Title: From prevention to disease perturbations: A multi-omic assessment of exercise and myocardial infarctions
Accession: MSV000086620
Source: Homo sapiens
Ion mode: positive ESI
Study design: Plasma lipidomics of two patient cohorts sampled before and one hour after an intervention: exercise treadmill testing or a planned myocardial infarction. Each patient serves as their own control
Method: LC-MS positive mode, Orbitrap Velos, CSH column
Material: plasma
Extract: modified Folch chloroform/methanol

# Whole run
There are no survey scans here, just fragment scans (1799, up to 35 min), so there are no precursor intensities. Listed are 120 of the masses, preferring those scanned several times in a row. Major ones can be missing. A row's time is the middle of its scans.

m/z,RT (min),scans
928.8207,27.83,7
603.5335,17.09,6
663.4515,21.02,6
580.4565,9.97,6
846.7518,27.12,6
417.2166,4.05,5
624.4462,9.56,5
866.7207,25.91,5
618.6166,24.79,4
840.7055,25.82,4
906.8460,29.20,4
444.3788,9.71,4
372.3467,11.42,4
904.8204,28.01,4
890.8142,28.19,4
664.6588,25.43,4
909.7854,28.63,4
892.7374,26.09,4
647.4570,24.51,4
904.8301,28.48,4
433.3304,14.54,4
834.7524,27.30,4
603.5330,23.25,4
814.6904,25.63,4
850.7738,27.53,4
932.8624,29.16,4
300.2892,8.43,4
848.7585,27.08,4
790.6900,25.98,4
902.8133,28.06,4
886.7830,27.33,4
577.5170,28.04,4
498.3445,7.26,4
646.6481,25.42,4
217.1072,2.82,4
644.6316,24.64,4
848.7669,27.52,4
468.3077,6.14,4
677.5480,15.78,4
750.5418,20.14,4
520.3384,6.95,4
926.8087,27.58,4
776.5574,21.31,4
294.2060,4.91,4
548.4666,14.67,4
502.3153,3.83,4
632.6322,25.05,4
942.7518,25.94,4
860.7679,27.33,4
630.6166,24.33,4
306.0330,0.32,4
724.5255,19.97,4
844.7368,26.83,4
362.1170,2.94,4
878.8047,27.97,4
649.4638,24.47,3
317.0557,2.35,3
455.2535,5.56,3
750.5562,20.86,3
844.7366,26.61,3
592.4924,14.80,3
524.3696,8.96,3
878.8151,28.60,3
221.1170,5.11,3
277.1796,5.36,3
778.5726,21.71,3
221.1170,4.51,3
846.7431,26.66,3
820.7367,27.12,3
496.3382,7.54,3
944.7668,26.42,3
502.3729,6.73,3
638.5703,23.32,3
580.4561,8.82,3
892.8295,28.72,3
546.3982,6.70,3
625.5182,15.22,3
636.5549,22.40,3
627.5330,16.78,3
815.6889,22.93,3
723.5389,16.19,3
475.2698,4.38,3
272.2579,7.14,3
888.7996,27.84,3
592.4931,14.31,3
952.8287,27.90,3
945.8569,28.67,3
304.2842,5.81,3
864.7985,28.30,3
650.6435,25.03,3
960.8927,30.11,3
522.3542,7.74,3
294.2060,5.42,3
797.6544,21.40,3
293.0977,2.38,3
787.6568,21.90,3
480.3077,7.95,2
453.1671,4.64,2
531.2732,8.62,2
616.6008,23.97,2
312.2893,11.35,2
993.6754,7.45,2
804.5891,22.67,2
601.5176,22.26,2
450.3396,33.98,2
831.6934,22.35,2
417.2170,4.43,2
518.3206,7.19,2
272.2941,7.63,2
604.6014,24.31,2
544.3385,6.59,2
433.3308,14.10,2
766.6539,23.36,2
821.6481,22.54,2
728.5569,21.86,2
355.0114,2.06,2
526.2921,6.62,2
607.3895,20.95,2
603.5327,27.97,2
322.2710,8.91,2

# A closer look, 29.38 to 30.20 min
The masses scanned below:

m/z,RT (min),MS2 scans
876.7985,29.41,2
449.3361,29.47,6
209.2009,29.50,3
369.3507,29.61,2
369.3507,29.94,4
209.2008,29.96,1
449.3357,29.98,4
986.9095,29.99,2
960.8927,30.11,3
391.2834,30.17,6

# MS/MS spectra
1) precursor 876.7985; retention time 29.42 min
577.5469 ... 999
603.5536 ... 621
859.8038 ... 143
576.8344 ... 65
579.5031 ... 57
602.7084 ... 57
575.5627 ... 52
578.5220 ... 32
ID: The ion is C55H106NO6+. A better scan would help confirm this.

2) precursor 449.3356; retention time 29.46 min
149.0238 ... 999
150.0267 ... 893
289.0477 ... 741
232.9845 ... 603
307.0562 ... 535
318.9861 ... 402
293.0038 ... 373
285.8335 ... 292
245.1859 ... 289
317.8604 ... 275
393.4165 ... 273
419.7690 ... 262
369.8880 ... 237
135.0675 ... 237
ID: Best ion formula, uncertain: C26H45N2O4+. A better scan would help confirm this.

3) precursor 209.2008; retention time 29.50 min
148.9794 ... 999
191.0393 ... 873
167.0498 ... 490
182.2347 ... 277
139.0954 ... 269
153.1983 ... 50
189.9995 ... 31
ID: The ion is C13H25N2+. A better scan would help confirm this. Some main peaks are unassigned, so the spectrum may be mixed.

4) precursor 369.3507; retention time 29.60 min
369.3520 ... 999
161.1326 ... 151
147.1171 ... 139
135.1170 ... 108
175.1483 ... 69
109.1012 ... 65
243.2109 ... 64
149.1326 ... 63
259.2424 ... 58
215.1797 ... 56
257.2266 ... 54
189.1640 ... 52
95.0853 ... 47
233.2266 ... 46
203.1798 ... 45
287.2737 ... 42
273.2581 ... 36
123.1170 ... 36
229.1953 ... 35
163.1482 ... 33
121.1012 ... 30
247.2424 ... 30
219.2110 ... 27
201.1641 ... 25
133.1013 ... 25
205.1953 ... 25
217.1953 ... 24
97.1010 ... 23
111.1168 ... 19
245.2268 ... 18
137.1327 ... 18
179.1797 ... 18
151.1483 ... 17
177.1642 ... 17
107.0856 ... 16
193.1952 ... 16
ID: The ion is C27H45+. Likely class: Steroids and steroid derivatives.
Annotated peaks:
369.3520 = C27H45+ (precursor)
287.2737 = C21H35+
273.2581 = C20H33+
259.2424 = C19H31+
257.2266 = C19H29+
247.2424 = C18H31+
245.2268 = C18H29+
243.2109 = C18H27+
233.2266 = C17H29+
229.1953 = C17H25+
219.2110 = C16H27+
217.1953 = C16H25+
215.1797 = C16H23+
205.1953 = C15H25+
203.1798 = C15H23+
201.1641 = C15H21+
193.1952 = C14H25+
189.1640 = C14H21+
179.1797 = C13H23+
177.1642 = C13H21+
175.1483 = C13H19+
163.1482 = C12H19+
161.1326 = C12H17+
151.1483 = C11H19+
149.1326 = C11H17+
147.1171 = C11H15+
137.1327 = C10H17+
135.1170 = C10H15+
133.1013 = C10H13+
123.1170 = C9H15+
121.1012 = C9H13+
111.1168 = C8H15+
109.1012 = C8H13+
107.0856 = C8H11+
97.1010 = C7H13+
95.0853 = C7H11+

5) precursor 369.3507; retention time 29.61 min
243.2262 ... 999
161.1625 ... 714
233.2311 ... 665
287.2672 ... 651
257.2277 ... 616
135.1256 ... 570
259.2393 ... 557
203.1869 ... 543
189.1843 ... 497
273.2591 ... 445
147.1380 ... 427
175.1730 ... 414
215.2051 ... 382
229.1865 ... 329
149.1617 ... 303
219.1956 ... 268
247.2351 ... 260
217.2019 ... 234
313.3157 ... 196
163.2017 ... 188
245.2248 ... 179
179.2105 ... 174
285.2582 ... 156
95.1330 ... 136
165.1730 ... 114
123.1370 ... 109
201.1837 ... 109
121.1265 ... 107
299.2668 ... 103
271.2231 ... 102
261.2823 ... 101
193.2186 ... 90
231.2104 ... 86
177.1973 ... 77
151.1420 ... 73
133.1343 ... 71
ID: The ion is C27H45+. A better scan would help confirm this. Some main peaks are unassigned, so the spectrum may be mixed.

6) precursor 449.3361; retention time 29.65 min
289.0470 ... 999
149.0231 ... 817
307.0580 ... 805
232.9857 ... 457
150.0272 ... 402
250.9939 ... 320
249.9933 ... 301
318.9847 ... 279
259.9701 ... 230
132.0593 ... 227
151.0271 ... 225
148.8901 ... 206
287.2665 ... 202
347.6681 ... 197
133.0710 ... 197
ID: Best ion formula, uncertain: C26H45N2O4+. A better scan would help confirm this.

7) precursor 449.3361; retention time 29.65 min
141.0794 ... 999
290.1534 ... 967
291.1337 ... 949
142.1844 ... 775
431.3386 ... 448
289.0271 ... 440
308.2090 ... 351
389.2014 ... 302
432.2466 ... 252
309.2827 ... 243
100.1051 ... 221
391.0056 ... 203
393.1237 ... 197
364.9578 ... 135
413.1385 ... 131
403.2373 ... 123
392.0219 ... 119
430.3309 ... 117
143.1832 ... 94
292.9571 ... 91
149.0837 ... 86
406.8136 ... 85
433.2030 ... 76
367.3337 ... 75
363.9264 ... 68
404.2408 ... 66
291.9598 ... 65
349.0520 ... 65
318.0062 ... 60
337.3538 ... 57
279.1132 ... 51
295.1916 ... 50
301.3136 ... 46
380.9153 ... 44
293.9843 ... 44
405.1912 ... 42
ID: Best ion formula, uncertain: C26H45N2O4+. A better scan would help confirm this. Some main peaks are unassigned, so the spectrum may be mixed.

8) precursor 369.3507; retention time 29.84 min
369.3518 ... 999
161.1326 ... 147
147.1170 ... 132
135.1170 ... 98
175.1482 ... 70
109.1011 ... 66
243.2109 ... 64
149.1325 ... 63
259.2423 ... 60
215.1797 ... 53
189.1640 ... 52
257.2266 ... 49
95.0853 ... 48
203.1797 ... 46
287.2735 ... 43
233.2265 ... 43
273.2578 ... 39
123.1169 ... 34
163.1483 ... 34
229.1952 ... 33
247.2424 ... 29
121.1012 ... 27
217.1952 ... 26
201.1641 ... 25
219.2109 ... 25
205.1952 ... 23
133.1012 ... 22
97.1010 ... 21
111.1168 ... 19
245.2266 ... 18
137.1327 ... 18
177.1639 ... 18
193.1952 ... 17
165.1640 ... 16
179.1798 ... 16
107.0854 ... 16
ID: The ion is C27H45+. Likely class: Steroids and steroid derivatives.
Annotated peaks:
369.3518 = C27H45+ (precursor)
287.2735 = C21H35+
273.2578 = C20H33+
259.2423 = C19H31+
257.2266 = C19H29+
247.2424 = C18H31+
245.2266 = C18H29+
243.2109 = C18H27+
233.2265 = C17H29+
229.1952 = C17H25+
219.2109 = C16H27+
217.1952 = C16H25+
215.1797 = C16H23+
205.1952 = C15H25+
203.1797 = C15H23+
201.1641 = C15H21+
193.1952 = C14H25+
189.1640 = C14H21+
179.1798 = C13H23+
177.1639 = C13H21+
175.1482 = C13H19+
165.1640 = C12H21+
163.1483 = C12H19+
161.1326 = C12H17+
149.1325 = C11H17+
147.1170 = C11H15+
137.1327 = C10H17+
135.1170 = C10H15+
133.1012 = C10H13+
123.1169 = C9H15+
121.1012 = C9H13+
111.1168 = C8H15+
109.1011 = C8H13+
107.0854 = C8H11+
97.1010 = C7H13+
95.0853 = C7H11+

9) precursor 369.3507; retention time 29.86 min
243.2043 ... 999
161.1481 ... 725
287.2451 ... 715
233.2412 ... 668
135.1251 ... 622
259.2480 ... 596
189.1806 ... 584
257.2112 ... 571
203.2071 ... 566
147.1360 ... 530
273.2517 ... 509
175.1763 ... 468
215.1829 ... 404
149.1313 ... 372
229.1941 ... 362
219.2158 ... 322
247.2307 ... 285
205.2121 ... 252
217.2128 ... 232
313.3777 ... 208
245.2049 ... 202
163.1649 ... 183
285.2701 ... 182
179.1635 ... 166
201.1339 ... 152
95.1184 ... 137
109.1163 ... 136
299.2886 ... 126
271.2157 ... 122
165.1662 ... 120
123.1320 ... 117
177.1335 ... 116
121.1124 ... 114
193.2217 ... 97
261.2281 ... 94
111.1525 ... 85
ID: Best ion formula, uncertain: C27H45+. A better scan would help confirm this. Some main peaks are unassigned, so the spectrum may be mixed.

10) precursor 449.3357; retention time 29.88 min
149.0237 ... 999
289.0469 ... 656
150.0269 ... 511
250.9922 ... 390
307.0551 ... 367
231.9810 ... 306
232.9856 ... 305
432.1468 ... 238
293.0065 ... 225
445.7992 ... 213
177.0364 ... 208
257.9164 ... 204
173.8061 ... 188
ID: Best ion formula, uncertain: C26H45N2O4+. A better scan would help confirm this.

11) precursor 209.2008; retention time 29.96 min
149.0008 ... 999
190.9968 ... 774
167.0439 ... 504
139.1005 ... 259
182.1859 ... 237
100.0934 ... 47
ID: The ion is C13H25N2+. A better scan would help confirm this. Some main peaks are unassigned, so the spectrum may be mixed.

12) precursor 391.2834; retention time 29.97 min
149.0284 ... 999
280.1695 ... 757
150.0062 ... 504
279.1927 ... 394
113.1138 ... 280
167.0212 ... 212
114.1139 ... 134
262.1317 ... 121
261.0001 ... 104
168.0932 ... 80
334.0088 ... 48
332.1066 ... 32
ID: Best ion formula, uncertain: C24H39O4+. A better scan would help confirm this. Some main peaks are unassigned, so the spectrum may be mixed.

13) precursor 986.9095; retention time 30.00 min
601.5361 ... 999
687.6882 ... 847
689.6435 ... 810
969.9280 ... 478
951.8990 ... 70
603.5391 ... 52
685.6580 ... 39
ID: The ion is C63H120NO6+. Likely class: Glycerolipids.
Annotated peaks:
689.6435 = C45H85O4+

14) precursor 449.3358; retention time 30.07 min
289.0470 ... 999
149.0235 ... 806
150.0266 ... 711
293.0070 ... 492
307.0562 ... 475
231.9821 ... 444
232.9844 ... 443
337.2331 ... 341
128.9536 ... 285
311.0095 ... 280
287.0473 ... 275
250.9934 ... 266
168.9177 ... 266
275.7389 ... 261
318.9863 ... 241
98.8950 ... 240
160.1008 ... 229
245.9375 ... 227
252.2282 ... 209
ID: Best ion formula, uncertain: C26H45N2O4+. A better scan would help confirm this.

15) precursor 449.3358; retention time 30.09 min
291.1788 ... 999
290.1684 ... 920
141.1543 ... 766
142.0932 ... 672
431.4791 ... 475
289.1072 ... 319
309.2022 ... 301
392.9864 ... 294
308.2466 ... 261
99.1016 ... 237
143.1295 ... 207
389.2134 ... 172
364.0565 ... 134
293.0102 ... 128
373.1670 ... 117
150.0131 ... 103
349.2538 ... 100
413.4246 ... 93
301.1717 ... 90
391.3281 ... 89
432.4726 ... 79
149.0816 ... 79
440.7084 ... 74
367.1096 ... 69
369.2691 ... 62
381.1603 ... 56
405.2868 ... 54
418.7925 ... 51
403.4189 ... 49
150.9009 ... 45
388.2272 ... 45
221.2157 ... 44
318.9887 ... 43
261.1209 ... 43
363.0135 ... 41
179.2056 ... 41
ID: Best ion formula, uncertain: C26H45N2O4+. A better scan would help confirm this. Some main peaks are unassigned, so the spectrum may be mixed.

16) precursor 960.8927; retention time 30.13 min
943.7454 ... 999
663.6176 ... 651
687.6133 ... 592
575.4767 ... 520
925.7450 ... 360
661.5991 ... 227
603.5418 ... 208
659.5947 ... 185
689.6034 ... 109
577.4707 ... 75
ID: The ion is C61H118NO6+. A better scan would help confirm this.

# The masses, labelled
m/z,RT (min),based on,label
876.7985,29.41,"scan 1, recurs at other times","probably C55H106NO6+ (perhaps background, or a peak's tail)"
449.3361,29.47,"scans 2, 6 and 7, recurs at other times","tentatively C26H45N2O4+ (perhaps background, or a peak's tail)"
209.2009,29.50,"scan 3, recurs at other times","probably C13H25N2+ (the spectrum may be mixed) (perhaps background, or a peak's tail)"
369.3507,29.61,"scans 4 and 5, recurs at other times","C27H45+ (perhaps background, or a peak's tail)"
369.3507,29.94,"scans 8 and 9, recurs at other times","C27H45+ (perhaps background, or a peak's tail)"
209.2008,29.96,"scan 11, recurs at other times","probably C13H25N2+ (the spectrum may be mixed) (perhaps background, or a peak's tail)"
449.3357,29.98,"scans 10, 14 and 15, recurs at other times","tentatively C26H45N2O4+ (perhaps background, or a peak's tail)"
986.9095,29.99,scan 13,C63H120NO6+
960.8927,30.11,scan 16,probably C61H118NO6+
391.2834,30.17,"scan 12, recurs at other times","tentatively C24H39O4+ (the spectrum may be mixed) (perhaps background, or a peak's tail)"